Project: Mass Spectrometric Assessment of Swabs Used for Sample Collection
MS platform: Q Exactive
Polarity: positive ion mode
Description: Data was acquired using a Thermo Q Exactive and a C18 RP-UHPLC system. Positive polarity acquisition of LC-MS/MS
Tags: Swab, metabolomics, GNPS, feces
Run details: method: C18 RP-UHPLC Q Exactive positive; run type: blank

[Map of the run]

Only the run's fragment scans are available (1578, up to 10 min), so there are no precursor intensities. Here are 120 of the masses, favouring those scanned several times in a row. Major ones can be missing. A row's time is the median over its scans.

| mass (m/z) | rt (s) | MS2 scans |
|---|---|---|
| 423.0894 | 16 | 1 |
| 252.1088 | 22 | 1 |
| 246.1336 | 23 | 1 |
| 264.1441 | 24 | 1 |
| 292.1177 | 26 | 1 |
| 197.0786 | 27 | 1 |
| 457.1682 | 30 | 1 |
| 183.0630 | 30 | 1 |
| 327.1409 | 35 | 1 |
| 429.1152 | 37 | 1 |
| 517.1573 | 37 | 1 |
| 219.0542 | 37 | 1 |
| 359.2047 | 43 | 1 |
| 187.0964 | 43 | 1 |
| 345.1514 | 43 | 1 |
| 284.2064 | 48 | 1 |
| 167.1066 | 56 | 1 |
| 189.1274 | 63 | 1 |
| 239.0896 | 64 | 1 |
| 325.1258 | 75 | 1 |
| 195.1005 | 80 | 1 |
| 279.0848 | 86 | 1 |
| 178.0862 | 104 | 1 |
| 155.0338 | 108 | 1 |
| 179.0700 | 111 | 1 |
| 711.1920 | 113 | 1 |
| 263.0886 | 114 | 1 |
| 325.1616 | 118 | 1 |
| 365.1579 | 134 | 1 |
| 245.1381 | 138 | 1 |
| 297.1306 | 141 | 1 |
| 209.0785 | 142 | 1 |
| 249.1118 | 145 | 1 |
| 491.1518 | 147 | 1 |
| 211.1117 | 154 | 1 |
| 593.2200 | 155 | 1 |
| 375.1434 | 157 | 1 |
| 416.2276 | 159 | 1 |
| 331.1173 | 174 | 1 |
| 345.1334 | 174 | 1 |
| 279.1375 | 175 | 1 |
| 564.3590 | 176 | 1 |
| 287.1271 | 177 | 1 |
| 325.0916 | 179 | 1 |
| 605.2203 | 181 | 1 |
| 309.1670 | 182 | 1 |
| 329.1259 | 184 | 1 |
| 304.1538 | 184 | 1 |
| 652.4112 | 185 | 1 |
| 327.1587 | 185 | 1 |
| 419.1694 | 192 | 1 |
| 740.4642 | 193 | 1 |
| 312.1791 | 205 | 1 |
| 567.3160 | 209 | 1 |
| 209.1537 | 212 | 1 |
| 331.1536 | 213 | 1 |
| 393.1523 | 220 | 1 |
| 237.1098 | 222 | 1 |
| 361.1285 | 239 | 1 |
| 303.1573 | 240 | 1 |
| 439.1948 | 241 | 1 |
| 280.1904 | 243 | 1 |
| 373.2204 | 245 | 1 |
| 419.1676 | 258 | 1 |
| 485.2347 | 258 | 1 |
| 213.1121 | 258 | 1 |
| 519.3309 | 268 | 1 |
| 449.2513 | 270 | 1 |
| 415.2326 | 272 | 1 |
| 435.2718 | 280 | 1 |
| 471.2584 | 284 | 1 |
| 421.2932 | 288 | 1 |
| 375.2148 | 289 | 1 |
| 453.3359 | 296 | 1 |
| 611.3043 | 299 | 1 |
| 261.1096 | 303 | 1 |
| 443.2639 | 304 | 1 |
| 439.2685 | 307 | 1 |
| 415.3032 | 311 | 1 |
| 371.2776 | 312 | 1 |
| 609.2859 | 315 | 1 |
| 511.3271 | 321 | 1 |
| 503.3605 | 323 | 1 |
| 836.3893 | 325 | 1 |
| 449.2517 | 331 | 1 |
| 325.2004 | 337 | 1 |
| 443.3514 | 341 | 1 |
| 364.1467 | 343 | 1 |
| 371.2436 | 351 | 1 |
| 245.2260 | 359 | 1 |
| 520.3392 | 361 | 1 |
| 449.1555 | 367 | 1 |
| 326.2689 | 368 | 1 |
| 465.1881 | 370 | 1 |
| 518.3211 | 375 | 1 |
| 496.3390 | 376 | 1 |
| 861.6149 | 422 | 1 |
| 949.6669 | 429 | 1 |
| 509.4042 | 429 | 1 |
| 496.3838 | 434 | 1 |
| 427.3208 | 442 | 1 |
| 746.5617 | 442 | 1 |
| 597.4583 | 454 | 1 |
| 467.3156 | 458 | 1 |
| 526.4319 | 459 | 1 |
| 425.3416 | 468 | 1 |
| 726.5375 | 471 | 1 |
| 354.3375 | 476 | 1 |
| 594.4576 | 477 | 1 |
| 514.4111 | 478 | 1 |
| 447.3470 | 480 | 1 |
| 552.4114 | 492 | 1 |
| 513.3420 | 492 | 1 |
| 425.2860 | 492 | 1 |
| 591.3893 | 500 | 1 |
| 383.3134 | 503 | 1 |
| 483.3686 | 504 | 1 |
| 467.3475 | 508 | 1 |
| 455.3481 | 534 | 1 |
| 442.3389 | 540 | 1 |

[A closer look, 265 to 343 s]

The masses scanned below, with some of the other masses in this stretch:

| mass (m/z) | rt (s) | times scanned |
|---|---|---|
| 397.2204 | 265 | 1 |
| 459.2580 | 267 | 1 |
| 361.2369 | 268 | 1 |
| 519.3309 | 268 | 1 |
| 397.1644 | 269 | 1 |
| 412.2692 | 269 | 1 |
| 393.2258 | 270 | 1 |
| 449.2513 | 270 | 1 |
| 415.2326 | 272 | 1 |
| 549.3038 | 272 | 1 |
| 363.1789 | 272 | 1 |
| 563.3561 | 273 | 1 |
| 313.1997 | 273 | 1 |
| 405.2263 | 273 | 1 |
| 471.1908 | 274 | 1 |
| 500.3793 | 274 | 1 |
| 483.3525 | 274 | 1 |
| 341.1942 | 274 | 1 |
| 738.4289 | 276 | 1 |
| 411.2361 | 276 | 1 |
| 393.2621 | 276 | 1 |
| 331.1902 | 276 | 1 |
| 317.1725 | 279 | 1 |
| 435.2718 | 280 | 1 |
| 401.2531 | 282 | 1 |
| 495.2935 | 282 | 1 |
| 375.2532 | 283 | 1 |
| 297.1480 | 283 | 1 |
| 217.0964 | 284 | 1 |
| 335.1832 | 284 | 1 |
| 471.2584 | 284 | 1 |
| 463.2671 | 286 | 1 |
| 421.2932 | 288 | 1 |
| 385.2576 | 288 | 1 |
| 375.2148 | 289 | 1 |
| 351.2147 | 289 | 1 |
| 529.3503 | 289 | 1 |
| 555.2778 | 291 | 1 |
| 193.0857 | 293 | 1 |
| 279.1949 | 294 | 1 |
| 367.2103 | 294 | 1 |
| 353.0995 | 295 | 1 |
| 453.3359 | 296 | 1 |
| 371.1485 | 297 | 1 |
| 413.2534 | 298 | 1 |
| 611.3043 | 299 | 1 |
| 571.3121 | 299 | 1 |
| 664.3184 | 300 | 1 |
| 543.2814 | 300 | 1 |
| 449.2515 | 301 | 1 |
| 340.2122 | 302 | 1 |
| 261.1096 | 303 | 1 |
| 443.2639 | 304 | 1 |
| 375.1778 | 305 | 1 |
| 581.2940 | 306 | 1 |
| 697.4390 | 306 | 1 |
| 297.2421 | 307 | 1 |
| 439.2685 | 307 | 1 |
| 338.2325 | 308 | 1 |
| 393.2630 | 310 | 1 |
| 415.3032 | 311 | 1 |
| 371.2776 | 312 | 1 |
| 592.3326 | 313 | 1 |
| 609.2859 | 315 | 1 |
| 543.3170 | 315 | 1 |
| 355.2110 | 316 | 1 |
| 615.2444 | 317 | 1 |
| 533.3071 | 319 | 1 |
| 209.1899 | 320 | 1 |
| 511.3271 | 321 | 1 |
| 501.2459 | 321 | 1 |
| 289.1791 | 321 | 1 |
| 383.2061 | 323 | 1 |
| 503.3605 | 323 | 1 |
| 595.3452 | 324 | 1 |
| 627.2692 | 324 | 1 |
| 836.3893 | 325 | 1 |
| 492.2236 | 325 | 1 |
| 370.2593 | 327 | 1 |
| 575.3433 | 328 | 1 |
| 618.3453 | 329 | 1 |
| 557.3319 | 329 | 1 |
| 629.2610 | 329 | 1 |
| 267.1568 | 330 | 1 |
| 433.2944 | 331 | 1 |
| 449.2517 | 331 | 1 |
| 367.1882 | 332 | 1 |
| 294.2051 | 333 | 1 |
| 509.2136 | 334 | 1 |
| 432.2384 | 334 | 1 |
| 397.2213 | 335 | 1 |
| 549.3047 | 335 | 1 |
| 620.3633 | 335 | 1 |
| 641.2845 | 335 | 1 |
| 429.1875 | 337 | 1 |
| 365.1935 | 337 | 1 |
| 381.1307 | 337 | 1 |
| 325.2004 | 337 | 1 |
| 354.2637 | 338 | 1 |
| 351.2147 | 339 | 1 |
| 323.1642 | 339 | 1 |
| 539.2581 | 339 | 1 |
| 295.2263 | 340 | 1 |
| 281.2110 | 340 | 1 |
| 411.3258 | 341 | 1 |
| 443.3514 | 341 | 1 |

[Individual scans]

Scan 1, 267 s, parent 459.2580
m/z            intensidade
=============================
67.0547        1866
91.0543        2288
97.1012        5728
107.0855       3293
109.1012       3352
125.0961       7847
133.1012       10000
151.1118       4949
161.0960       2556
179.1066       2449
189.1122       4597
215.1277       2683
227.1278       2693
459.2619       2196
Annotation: Ion formula probably C23H39O9+.
Annotated peaks: 67.0547 C5H7+ | 91.0543 C7H7+ | 97.1012 C7H13+ | 107.0855 C8H11+ | 109.1012 C8H13+ | 125.0961 C8H13O+ | 133.1012 C10H13+ | 151.1118 C10H15O+ | 161.0960 C11H13O+ | 179.1066 C11H15O2+ | 189.1122 C9H17O4+ | 215.1277 C11H19O4+ | 227.1278 C12H19O4+ | 459.2619 precursor

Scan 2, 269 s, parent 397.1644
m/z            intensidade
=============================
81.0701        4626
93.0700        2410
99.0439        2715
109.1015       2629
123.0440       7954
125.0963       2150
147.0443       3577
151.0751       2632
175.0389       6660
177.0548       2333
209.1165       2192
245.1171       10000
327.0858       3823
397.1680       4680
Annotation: The ion is best explained as C23H25O6+.
Annotated peaks: 81.0701 C6H9+ | 93.0700 C7H9+ | 99.0439 C5H7O2+ | 109.1015 C8H13+ | 123.0440 C7H7O2+ | 125.0963 C8H13O+ | 147.0443 C9H7O2+ | 151.0751 C9H11O2+ | 175.0389 C10H7O3+ | 177.0548 C10H9O3+ | 209.1165 C12H17O3+ | 245.1171 C15H17O3+ | 327.0858 C18H15O6+ loss of C5H10 | 397.1680 precursor

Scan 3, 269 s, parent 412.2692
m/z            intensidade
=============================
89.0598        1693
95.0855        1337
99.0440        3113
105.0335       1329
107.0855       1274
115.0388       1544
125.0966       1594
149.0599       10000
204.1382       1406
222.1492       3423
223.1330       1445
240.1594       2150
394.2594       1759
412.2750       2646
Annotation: Ion formula probably C22H38NO6+.
Annotated peaks: 95.0855 C7H11+ | 99.0440 C5H7O2+ | 105.0335 C7H5O+ | 107.0855 C8H11+ | 115.0388 C5H7O3+ | 125.0966 C8H13O+ | 149.0599 C9H9O2+ | 204.1382 C13H18NO+ | 222.1492 C13H20NO2+ | 223.1330 C13H19O3+ | 240.1594 C13H22NO3+ | 394.2594 C22H36NO5+ loss of H2O

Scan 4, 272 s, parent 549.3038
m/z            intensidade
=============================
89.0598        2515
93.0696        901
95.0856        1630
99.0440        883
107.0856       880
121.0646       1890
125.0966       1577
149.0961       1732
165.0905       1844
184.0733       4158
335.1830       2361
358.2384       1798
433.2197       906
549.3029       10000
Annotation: Fragments with one fitting formula: 149.0961 C10H13O+, 125.0966 C8H13O+, 121.0646 C8H9O+, 107.0856 C8H11+, 99.0440 C5H7O2+, 95.0856 C7H11+, 93.0696 C7H9+, 89.0598 C4H9O2+.

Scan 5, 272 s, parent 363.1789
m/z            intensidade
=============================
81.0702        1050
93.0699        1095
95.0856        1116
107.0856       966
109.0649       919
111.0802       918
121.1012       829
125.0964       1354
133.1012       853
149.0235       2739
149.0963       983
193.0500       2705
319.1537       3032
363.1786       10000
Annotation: Ion formula probably C20H27O6+.
Annotated peaks: 81.0702 C6H9+ | 93.0699 C7H9+ | 95.0856 C7H11+ | 107.0856 C8H11+ | 109.0649 C7H9O+ | 111.0802 C7H11O+ | 121.1012 C9H13+ | 125.0964 C8H13O+ | 133.1012 C10H13+ | 149.0235 C8H5O3+ | 149.0963 C10H13O+ | 193.0500 C10H9O4+ | 319.1537 C18H23O5+ loss of C2H4O | 363.1786 precursor

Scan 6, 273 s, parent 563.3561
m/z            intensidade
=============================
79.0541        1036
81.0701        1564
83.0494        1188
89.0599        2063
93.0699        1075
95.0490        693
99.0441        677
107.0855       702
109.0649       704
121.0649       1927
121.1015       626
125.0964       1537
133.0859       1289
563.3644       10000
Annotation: Fragments with one fitting formula: 133.0859 C6H13O3+, 125.0964 C8H13O+, 121.1015 C9H13+, 121.0649 C8H9O+, 109.0649 C7H9O+, 107.0855 C8H11+, 99.0441 C5H7O2+, 95.0490 C6H7O+, 93.0699 C7H9+, 89.0599 C4H9O2+, 83.0494 C5H7O+, 81.0701 C6H9+, 79.0541 C6H7+.

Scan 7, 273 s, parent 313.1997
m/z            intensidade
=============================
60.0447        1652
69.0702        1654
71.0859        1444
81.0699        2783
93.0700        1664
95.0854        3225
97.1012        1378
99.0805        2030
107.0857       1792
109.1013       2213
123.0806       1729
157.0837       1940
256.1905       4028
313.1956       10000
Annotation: Fragments with one fitting formula: 123.0806 C8H11O+, 109.1013 C8H13+, 107.0857 C8H11+, 99.0805 C6H11O+, 97.1012 C7H13+, 95.0854 C7H11+, 93.0700 C7H9+, 81.0699 C6H9+, 71.0859 C5H11+, 69.0702 C5H9+, 60.0447 C2H6NO+.

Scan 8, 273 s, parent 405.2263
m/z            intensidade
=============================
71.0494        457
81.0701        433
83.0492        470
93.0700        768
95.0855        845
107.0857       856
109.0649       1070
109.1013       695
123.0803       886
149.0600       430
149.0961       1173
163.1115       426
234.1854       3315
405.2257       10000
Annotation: Ion formula probably C21H34NaO6+. This scan alone may not settle the call.
Annotated peaks: 71.0494 C4H7O+ | 81.0701 C6H9+ | 83.0492 C5H7O+ | 93.0700 C7H9+ | 95.0855 C7H11+ | 107.0857 C8H11+ | 109.0649 C7H9O+ | 109.1013 C8H13+ | 123.0803 C8H11O+ | 149.0600 C9H9O2+ | 149.0961 C10H13O+ | 163.1115 C11H15O+ | 405.2257 precursor

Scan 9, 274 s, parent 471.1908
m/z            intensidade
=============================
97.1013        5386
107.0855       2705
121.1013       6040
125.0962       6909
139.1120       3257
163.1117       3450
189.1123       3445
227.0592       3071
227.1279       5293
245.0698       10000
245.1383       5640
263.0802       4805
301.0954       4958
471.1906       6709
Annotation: Fragments with one fitting formula: 163.1117 C11H15O+, 139.1120 C9H15O+, 125.0962 C8H13O+, 121.1013 C9H13+, 107.0855 C8H11+, 97.1013 C7H13+.

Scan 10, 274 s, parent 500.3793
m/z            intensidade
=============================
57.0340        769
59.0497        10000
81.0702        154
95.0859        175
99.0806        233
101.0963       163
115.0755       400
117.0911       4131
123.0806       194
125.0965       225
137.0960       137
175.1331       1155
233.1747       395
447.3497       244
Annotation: [M+NH4]+ of C24H50O9, probably PPG (8), CC(O)COC(C)COC(C)COC(C)COC(C)COC(C)COC(C)COC(C)CO.
Structure candidates for C24H50O9 [M+NH4]+, most likely first: PPG (8), CC(O)COC(C)COC(C)COC(C)COC(C)COC(C)COC(C)COC(C)CO: 0.72 | CC(O)COC(C)COC(C)COC(C)COCC(C)OCC(C)OCC(C)OCC(C)O: 0.06 | other: 0.22
Annotated peaks: 57.0340 C3H5O+ | 59.0497 C3H7O+ | 115.0755 C6H11O2+ | 117.0911 C6H13O2+ | 175.1331 C9H19O3+

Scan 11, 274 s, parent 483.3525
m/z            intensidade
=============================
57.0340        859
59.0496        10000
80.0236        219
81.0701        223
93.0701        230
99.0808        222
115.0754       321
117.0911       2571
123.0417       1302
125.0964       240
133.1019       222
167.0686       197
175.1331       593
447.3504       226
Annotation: Elutes with scan 10, and together they fit one molecule, C24H50O9, as [M+NH4]+ there and [M+H]+ here. Neutral formula C24H50O9 ([M+H]+); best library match PPG (8), SMILES C(OC(C)CO)C(C)OCC(C)OCC(C)OCC(C)OCC(C)OCC(C)OCC(C)O.
Annotated peaks: 57.0340 C3H5O+ | 59.0496 C3H7O+ | 99.0808 C6H11O+ | 115.0754 C6H11O2+ | 117.0911 C6H13O2+ | 175.1331 C9H19O3+

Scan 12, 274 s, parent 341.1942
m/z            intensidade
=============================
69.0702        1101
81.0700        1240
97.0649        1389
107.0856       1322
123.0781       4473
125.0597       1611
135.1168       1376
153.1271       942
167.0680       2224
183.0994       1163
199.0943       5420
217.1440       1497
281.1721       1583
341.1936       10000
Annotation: Ion formula probably C16H30NaO6+.
Annotated peaks: 69.0702 C5H9+ | 81.0700 C6H9+ | 97.0649 C6H9O+ | 107.0856 C8H11+ | 123.0781 C6H12NaO+ | 125.0597 C7H9O2+ | 135.1168 C10H15+ | 153.1271 C10H17O+ | 167.0680 C7H12NaO3+ | 183.0994 C8H16NaO3+ | 199.0943 C8H16NaO4+ | 217.1440 C11H21O4+ | 281.1721 C14H26NaO4+ loss of C2H4O2 | 341.1936 precursor

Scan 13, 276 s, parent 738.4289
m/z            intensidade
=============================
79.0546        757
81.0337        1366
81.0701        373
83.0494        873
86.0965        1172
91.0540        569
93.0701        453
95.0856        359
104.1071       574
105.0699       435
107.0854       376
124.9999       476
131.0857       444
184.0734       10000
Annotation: Fragments with one fitting formula: 104.1071 C5H14NO+, 91.0540 C7H7+, 86.0965 C5H12N+, 83.0494 C5H7O+, 81.0337 C5H5O+, 79.0546 C6H7+.

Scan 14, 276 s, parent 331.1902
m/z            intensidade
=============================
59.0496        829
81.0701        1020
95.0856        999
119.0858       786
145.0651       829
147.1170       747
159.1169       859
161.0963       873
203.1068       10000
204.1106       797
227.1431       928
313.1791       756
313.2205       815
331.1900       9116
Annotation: Ion formula C20H27O4+; adduct and structure open.
Annotated peaks: 59.0496 C3H7O+ | 81.0701 C6H9+ | 95.0856 C7H11+ | 119.0858 C9H11+ | 145.0651 C10H9O+ | 147.1170 C11H15+ | 159.1169 C12H15+ | 161.0963 C11H13O+ | 203.1068 C13H15O2+ | 227.1431 C16H19O+ | 313.1791 C20H25O3+ loss of H2O | 331.1900 precursor

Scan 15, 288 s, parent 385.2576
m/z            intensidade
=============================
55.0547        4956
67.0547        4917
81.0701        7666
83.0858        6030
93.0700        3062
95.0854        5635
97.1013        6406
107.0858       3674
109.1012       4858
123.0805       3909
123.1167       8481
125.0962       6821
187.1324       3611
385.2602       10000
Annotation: Ion formula probably C21H37O6+.
Annotated peaks: 55.0547 C4H7+ | 67.0547 C5H7+ | 81.0701 C6H9+ | 83.0858 C6H11+ | 93.0700 C7H9+ | 95.0854 C7H11+ | 97.1013 C7H13+ | 107.0858 C8H11+ | 109.1012 C8H13+ | 123.0805 C8H11O+ | 123.1167 C9H15+ | 125.0962 C8H13O+ | 187.1324 C10H19O3+ | 385.2602 precursor

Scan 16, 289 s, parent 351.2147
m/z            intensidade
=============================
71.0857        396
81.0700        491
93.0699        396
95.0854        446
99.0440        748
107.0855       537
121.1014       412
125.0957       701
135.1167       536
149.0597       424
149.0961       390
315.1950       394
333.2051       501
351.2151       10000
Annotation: Likely formula C20H30O5 ([M+H]+, ion C20H31O5+).
Annotated peaks: 71.0857 C5H11+ | 81.0700 C6H9+ | 93.0699 C7H9+ | 95.0854 C7H11+ | 99.0440 C5H7O2+ | 107.0855 C8H11+ | 121.1014 C9H13+ | 125.0957 C8H13O+ | 135.1167 C10H15+ | 149.0597 C9H9O2+ | 149.0961 C10H13O+ | 315.1950 C20H27O3+ loss of 2 H2O | 333.2051 C20H29O4+ loss of H2O | 351.2151 precursor

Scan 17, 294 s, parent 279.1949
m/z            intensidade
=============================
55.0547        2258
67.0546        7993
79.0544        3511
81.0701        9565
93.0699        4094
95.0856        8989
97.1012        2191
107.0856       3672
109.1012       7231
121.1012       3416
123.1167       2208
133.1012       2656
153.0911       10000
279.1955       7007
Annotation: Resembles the [M+H]+ spectrum of FA 18:4 (m/z 277.2162); the precursor differs by +O -CH2. That gives C17H26O3 ([M+H]+). The scaffold is a hypothesis.
Annotated peaks: 55.0547 C4H7+ | 67.0546 C5H7+ | 79.0544 C6H7+ | 81.0701 C6H9+ | 93.0699 C7H9+ | 95.0856 C7H11+ | 97.1012 C7H13+ | 107.0856 C8H11+ | 109.1012 C8H13+ | 121.1012 C9H13+ | 123.1167 C9H15+ | 133.1012 C10H13+ | 153.0911 C9H13O2+ | 279.1955 precursor

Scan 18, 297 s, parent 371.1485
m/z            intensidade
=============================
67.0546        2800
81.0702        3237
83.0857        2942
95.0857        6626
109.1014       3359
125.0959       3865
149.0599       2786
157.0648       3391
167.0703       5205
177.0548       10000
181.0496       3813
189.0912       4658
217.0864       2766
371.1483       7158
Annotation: Ion formula probably C21H23O6+.
Annotated peaks: 67.0546 C5H7+ | 81.0702 C6H9+ | 83.0857 C6H11+ | 95.0857 C7H11+ | 109.1014 C8H13+ | 125.0959 C8H13O+ | 149.0599 C9H9O2+ | 157.0648 C11H9O+ | 167.0703 C9H11O3+ | 177.0548 C10H9O3+ | 181.0496 C9H9O4+ | 189.0912 C12H13O2+ | 217.0864 C13H13O3+ | 371.1483 precursor

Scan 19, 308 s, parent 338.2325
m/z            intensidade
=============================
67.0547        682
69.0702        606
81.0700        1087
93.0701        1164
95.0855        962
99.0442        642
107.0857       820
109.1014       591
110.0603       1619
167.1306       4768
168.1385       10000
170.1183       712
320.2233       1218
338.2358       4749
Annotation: Ion formula C19H32NO4+; adduct and structure open.
Annotated peaks: 67.0547 C5H7+ | 69.0702 C5H9+ | 81.0700 C6H9+ | 93.0701 C7H9+ | 95.0855 C7H11+ | 99.0442 C5H7O2+ | 107.0857 C8H11+ | 109.1014 C8H13+ | 110.0603 C6H8NO+ | 168.1385 C10H18NO+ | 170.1183 C9H16NO2+ | 320.2233 C19H30NO3+ loss of H2O | 338.2358 precursor

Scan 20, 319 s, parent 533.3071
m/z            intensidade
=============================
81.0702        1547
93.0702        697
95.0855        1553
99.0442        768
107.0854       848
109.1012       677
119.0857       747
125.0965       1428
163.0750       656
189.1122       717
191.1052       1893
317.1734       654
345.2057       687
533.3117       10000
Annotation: Ion formula C28H46NaO8+; adduct and structure open. This ion alone may not settle the call.
Annotated peaks: 81.0702 C6H9+ | 93.0702 C7H9+ | 95.0855 C7H11+ | 99.0442 C5H7O2+ | 107.0854 C8H11+ | 109.1012 C8H13+ | 119.0857 C9H11+ | 125.0965 C8H13O+ | 163.0750 C10H11O2+ | 189.1122 C9H17O4+ | 191.1052 C10H16NaO2+ | 317.1734 C17H26NaO4+ | 345.2057 C21H29O4+ | 533.3117 precursor

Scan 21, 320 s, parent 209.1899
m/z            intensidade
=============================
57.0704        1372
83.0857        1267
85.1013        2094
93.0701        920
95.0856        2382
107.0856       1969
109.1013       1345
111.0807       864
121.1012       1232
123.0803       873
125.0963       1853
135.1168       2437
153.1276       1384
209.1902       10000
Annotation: Ion formula C14H25O+; adduct and structure open.
Annotated peaks: 57.0704 C4H9+ | 83.0857 C6H11+ | 85.1013 C6H13+ | 93.0701 C7H9+ | 95.0856 C7H11+ | 107.0856 C8H11+ | 109.1013 C8H13+ | 111.0807 C7H11O+ loss of C7H14 | 121.1012 C9H13+ loss of C5H12O | 123.0803 C8H11O+ loss of C6H14 | 125.0963 C8H13O+ loss of C6H12 | 135.1168 C10H15+ loss of C4H10O | 153.1276 C10H17O+ loss of C4H8 | 209.1902 precursor

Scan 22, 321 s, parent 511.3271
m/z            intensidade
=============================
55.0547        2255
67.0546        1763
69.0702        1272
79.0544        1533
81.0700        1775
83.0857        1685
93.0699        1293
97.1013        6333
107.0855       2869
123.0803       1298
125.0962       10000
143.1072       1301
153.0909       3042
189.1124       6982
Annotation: Likely formula C28H46O8 ([M+H]+, ion C28H47O8+).
Annotated peaks: 55.0547 C4H7+ | 67.0546 C5H7+ | 69.0702 C5H9+ | 79.0544 C6H7+ | 81.0700 C6H9+ | 83.0857 C6H11+ | 93.0699 C7H9+ | 97.1013 C7H13+ | 107.0855 C8H11+ | 123.0803 C8H11O+ | 125.0962 C8H13O+ | 143.1072 C8H15O2+ | 153.0909 C9H13O2+ | 189.1124 C9H17O4+

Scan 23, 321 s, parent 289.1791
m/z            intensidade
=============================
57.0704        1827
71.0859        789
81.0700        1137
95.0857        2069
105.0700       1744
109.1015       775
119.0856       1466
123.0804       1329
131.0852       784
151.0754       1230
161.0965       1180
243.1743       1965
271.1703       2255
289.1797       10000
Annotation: Ion formula C18H25O3+; adduct and structure open.
Annotated peaks: 57.0704 C4H9+ | 71.0859 C5H11+ | 81.0700 C6H9+ | 95.0857 C7H11+ | 105.0700 C8H9+ | 109.1015 C8H13+ | 119.0856 C9H11+ | 123.0804 C8H11O+ | 131.0852 C10H11+ | 151.0754 C9H11O2+ | 161.0965 C11H13O+ | 243.1743 C17H23O+ loss of CH2O2 | 271.1703 C18H23O2+ loss of H2O | 289.1797 precursor

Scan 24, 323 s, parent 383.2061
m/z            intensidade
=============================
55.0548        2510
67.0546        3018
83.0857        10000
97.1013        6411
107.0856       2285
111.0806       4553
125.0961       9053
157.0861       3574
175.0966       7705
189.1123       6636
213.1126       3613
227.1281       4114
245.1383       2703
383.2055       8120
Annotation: Level 4: C20H31O7+.
Annotated peaks: 55.0548 C4H7+ | 67.0546 C5H7+ | 83.0857 C6H11+ | 97.1013 C7H13+ | 107.0856 C8H11+ | 111.0806 C7H11O+ | 125.0961 C8H13O+ | 157.0861 C8H13O3+ | 175.0966 C8H15O4+ | 189.1123 C9H17O4+ | 213.1126 C11H17O4+ | 227.1281 C12H19O4+ | 245.1383 C12H21O5+ | 383.2055 precursor

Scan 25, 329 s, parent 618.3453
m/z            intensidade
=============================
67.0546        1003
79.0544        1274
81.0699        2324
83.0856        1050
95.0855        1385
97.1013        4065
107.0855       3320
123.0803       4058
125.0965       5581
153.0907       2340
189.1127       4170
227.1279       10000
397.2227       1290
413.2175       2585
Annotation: Fragments with one fitting formula: 125.0965 C8H13O+, 123.0803 C8H11O+, 107.0855 C8H11+, 97.1013 C7H13+, 95.0855 C7H11+, 83.0856 C6H11+, 81.0699 C6H9+, 79.0544 C6H7+, 67.0546 C5H7+. Formula candidates: C30H52NO12+, score 0.17.

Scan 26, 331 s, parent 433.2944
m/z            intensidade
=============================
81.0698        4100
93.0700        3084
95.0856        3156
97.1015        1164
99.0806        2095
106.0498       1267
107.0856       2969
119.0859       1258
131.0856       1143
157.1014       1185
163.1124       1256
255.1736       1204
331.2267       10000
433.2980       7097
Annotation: Formula candidates: C26H41O5+, score 0.90. If C26H41O5+: assigned ions: 331.2267 C21H31O3+, 255.1736 C18H23O+, 163.1124 C11H15O+, 157.1014 C12H13+, 131.0856 C10H11+, 119.0859 C9H11+, 107.0856 C8H11+, 99.0806 C6H11O+, 97.1015 C7H13+, 95.0856 C7H11+, 93.0700 C7H9+, 81.0698 C6H9+. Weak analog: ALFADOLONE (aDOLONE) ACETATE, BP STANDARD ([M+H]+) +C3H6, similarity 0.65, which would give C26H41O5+.

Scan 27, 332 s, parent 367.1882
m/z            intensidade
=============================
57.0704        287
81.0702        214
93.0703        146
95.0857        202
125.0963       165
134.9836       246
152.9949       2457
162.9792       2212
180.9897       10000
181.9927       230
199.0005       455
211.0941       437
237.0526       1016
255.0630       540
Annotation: Likely formula C16H31O7P ([M+H]+, ion C16H32O7P+).
Structure candidates for C16H31O7P [M+H]+, most likely first: CCCCOC(=O)CC(C(=O)O)P(=O)(OCCCC)OCCCC (in silico): 0.07 | CCCCOC(=O)CC(C(=O)OCCCC)P(=O)(OCC)OCC (in silico): 0.05 | other: 0.88
Annotated peaks: 152.9949 C3H6O5P+ | 162.9792 C4H4O5P+ | 180.9897 C4H6O6P+ | 199.0005 C4H8O7P+ | 237.0526 C8H14O6P+ | 255.0630 C8H16O7P+

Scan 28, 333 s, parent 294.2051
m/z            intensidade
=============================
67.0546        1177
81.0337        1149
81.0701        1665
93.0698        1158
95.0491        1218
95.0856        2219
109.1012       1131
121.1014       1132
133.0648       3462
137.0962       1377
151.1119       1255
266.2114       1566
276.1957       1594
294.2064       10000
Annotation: Ion formula probably C17H28NO3+.
Annotated peaks: 67.0546 C5H7+ | 81.0337 C5H5O+ | 81.0701 C6H9+ | 93.0698 C7H9+ | 95.0491 C6H7O+ | 95.0856 C7H11+ | 109.1012 C8H13+ | 121.1014 C9H13+ | 133.0648 C9H9O+ | 137.0962 C9H13O+ | 151.1119 C10H15O+ | 266.2114 C16H28NO2+ loss of CO | 276.1957 C17H26NO2+ loss of H2O | 294.2064 precursor

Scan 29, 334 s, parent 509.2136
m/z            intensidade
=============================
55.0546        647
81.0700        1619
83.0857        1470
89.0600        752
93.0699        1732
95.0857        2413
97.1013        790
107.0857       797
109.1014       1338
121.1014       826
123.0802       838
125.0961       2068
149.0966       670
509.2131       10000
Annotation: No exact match. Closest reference: syringaresinol, COc1cc(C2OCC3C(c4cc(OC)c(O)c(OC)c4)OCC23)cc(OC)c1O ([M+Na]+ 441.1520), shifted by +68.0626 (+C5H8). Formula C27H34O8, [M+Na]+. Treat the relationship as a lead only.
Annotated peaks: 55.0546 C4H7+ | 81.0700 C6H9+ | 83.0857 C6H11+ | 93.0699 C7H9+ | 95.0857 C7H11+ | 97.1013 C7H13+ | 107.0857 C8H11+ | 109.1014 C8H13+ | 121.1014 C9H13+ | 123.0802 C8H11O+ | 125.0961 C8H13O+ | 149.0966 C10H13O+ | 509.2131 precursor

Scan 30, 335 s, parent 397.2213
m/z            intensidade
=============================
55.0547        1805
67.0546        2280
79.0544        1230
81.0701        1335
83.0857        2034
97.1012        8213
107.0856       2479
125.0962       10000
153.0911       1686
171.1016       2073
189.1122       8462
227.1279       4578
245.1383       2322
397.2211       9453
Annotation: Ion formula probably C21H33O7+. This ion alone may not settle the call.
Annotated peaks: 55.0547 C4H7+ | 67.0546 C5H7+ | 79.0544 C6H7+ | 81.0701 C6H9+ | 83.0857 C6H11+ | 97.1012 C7H13+ | 107.0856 C8H11+ | 125.0962 C8H13O+ | 153.0911 C9H13O2+ | 171.1016 C9H15O3+ | 189.1122 C9H17O4+ | 227.1279 C12H19O4+ | 245.1383 C12H21O5+ | 397.2211 precursor

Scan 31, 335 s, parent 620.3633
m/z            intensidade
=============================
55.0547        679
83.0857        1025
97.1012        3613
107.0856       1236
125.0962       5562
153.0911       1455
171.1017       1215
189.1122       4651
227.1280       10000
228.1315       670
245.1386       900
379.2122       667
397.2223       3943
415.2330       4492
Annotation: Ion formula probably C30H54NO12+.
Annotated peaks: 55.0547 C4H7+ | 83.0857 C6H11+ | 97.1012 C7H13+ | 107.0856 C8H11+ | 125.0962 C8H13O+ | 153.0911 C9H13O2+ | 171.1017 C9H15O3+ | 189.1122 C9H17O4+ | 227.1280 C12H19O4+ | 245.1386 C12H21O5+ | 397.2223 C21H33O7+ | 415.2330 C21H35O8+

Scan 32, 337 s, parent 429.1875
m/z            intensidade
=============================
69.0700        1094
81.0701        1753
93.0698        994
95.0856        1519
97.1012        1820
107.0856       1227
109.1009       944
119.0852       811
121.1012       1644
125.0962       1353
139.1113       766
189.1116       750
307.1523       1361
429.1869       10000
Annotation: Likely formula C22H30O7 ([M+Na]+, ion C22H30NaO7+).
Annotated peaks: 69.0700 C5H9+ | 81.0701 C6H9+ | 93.0698 C7H9+ | 95.0856 C7H11+ | 97.1012 C7H13+ | 107.0856 C8H11+ | 109.1009 C8H13+ | 119.0852 C9H11+ | 121.1012 C9H13+ | 125.0962 C8H13O+ | 139.1113 C9H15O+ | 189.1116 C9H17O4+ | 307.1523 C15H24NaO5+ | 429.1869 precursor

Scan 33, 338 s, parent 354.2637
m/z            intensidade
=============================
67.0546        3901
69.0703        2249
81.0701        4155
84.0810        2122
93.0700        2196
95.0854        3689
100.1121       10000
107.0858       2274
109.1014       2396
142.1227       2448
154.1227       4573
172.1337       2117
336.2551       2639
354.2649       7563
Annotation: Ion formula C20H36NO4+; adduct and structure open.
Annotated peaks: 67.0546 C5H7+ | 69.0703 C5H9+ | 81.0701 C6H9+ | 84.0810 C5H10N+ | 93.0700 C7H9+ | 95.0854 C7H11+ | 100.1121 C6H14N+ | 107.0858 C8H11+ | 109.1014 C8H13+ | 142.1227 C8H16NO+ | 154.1227 C9H16NO+ | 172.1337 C9H18NO2+ | 354.2649 precursor

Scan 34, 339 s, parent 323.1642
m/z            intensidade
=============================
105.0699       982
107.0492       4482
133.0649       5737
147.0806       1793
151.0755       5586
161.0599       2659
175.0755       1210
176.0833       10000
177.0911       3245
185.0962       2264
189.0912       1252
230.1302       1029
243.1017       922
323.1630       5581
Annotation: Level 4: C21H23O3+.
Annotated peaks: 105.0699 C8H9+ | 107.0492 C7H7O+ | 133.0649 C9H9O+ | 147.0806 C10H11O+ | 151.0755 C9H11O2+ | 161.0599 C10H9O2+ | 175.0755 C11H11O2+ | 176.0833 C11H12O2+• | 177.0911 C11H13O2+ | 185.0962 C13H13O+ | 189.0912 C12H13O2+ | 230.1302 C15H18O2+• | 243.1017 C15H15O3+ loss of C6H8 | 323.1630 precursor

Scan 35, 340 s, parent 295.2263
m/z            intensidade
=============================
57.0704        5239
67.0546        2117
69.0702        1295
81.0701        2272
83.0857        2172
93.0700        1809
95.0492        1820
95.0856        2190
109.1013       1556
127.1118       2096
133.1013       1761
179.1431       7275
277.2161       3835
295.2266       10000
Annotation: Likely formula C18H30O3 ([M+H]+, ion C18H31O3+).
Annotated peaks: 57.0704 C4H9+ | 67.0546 C5H7+ | 69.0702 C5H9+ | 81.0701 C6H9+ | 83.0857 C6H11+ | 93.0700 C7H9+ | 95.0492 C6H7O+ | 95.0856 C7H11+ | 109.1013 C8H13+ | 127.1118 C8H15O+ | 133.1013 C10H13+ | 179.1431 C12H19O+ | 277.2161 C18H29O2+ loss of H2O | 295.2266 precursor

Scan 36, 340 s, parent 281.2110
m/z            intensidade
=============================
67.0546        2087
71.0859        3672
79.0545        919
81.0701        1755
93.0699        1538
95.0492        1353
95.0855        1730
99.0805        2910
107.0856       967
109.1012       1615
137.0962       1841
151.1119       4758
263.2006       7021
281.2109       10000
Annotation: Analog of FA 18:3;O; mass difference -14.0157, -CH2. So [M+H]+ of C17H28O3. Suggests one CH2 fewer (demethylated form or lower homolog). The formula is firmer than the structure.
Annotated peaks: 67.0546 C5H7+ | 71.0859 C5H11+ | 79.0545 C6H7+ | 81.0701 C6H9+ | 93.0699 C7H9+ | 95.0492 C6H7O+ | 95.0855 C7H11+ | 99.0805 C6H11O+ | 107.0856 C8H11+ | 109.1012 C8H13+ | 137.0962 C9H13O+ | 151.1119 C10H15O+ | 263.2006 C17H27O2+ loss of H2O | 281.2109 precursor

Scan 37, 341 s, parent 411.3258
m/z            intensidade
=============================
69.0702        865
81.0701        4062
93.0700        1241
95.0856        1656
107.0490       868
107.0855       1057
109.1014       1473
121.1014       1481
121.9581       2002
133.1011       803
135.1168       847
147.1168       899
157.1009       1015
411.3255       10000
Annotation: Ion formula C28H43O2+; adduct and structure open.
Annotated peaks: 69.0702 C5H9+ | 81.0701 C6H9+ | 93.0700 C7H9+ | 95.0856 C7H11+ | 107.0490 C7H7O+ | 107.0855 C8H11+ | 109.1014 C8H13+ | 121.1014 C9H13+ | 133.1011 C10H13+ | 135.1168 C10H15+ | 147.1168 C11H15+ | 157.1009 C12H13+ | 411.3255 precursor

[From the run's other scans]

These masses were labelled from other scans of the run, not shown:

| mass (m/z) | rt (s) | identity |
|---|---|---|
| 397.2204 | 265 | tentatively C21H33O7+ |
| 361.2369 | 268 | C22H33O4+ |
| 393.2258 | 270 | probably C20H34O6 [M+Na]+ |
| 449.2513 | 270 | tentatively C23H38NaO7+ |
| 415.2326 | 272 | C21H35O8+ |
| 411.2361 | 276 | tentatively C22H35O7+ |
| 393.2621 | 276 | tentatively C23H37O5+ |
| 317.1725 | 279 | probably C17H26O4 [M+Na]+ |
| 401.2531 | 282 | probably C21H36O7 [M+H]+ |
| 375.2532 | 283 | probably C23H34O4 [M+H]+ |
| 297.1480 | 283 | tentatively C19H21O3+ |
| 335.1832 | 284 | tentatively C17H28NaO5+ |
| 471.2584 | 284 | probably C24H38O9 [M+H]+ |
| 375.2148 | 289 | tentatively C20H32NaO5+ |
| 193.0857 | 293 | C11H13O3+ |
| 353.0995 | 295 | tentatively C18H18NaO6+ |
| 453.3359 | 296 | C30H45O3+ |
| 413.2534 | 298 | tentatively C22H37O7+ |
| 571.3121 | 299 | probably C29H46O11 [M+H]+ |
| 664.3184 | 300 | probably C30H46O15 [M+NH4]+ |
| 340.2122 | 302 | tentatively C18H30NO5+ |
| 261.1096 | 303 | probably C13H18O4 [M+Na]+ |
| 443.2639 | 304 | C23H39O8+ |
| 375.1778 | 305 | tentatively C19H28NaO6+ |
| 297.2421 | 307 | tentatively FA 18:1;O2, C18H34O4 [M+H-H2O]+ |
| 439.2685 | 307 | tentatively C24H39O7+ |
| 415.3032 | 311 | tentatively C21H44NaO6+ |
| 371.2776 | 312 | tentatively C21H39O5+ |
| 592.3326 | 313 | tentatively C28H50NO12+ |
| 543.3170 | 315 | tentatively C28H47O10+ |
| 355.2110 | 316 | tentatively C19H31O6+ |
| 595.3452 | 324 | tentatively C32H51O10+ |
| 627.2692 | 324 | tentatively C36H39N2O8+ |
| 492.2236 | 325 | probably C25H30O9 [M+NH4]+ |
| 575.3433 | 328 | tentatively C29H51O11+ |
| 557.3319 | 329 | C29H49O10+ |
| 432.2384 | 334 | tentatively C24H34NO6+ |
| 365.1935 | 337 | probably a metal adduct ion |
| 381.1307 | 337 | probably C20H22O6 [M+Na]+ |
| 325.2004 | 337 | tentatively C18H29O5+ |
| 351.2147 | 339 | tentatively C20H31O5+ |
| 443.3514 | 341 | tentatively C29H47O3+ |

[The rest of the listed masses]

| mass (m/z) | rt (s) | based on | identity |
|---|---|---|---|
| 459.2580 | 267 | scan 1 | tentatively C23H39O9+ |
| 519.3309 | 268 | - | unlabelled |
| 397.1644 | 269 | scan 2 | C23H25O6+ |
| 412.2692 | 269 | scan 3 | tentatively C22H38NO6+ |
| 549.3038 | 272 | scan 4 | unlabelled |
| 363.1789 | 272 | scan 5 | tentatively C20H27O6+ |
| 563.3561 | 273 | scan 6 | unlabelled |
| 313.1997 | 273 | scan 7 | unlabelled |
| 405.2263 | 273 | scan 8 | tentatively C21H34NaO6+ |
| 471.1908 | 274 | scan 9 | unlabelled |
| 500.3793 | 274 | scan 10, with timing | probably [M+NH4]+ of the molecule that gives 483.3525 (putatively PPG (8)), usually a lab contaminant |
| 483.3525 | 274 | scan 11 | putatively PPG (8), C24H50O9 [M+H]+, usually a lab contaminant |
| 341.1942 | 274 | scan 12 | tentatively C16H30NaO6+ |
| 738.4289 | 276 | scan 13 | unlabelled |
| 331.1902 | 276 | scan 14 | C20H27O4+ |
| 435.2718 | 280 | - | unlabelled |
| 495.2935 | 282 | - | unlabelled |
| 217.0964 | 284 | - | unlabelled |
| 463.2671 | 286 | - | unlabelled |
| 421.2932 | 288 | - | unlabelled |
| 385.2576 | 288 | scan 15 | tentatively C21H37O6+ |
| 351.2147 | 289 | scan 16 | probably C20H30O5 [M+H]+ |
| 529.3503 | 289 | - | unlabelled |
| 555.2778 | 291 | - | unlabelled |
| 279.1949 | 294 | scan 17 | probably C17H26O3 [M+H]+ |
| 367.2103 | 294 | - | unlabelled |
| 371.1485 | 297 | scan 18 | tentatively C21H23O6+ |
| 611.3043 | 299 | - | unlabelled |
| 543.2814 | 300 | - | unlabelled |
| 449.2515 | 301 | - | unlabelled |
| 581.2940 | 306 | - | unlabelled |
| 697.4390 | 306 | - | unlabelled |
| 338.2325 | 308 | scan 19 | C19H32NO4+ |
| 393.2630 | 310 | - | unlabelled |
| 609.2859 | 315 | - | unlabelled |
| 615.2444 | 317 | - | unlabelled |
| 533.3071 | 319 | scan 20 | probably C28H46NaO8+ |
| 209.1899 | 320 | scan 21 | C14H25O+ |
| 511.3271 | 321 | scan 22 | probably C28H46O8 [M+H]+ |
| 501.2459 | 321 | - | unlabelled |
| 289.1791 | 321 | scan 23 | C18H25O3+ |
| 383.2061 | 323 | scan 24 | C20H31O7+ |
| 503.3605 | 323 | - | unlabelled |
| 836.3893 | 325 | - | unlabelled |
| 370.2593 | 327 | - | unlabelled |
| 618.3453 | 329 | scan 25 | unlabelled |
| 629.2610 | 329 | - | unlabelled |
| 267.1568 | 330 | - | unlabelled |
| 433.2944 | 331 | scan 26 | unlabelled |
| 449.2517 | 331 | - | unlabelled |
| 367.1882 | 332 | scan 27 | probably C16H31O7P [M+H]+ |
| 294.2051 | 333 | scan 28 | tentatively C17H28NO3+ |
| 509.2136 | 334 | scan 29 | probably C27H34O8 [M+Na]+ |
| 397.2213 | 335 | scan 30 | tentatively C21H33O7+ |
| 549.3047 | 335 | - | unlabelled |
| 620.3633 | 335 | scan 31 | tentatively C30H54NO12+ |
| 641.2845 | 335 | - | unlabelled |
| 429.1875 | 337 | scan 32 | probably C22H30O7 [M+Na]+ |
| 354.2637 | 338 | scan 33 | C20H36NO4+ |
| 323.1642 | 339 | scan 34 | C21H23O3+ |
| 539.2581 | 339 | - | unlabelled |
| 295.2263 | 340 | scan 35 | probably C18H30O3 [M+H]+ |
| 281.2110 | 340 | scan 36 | probably C17H28O3 [M+H]+ |
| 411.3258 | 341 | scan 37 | C28H43O2+ |

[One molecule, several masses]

- At 274 s, 2 masses probably come from one molecule, putatively PPG (8) (C24H50O9), usually a lab contaminant: 483.3525 [M+H]+ and 500.3793 [M+NH4]+.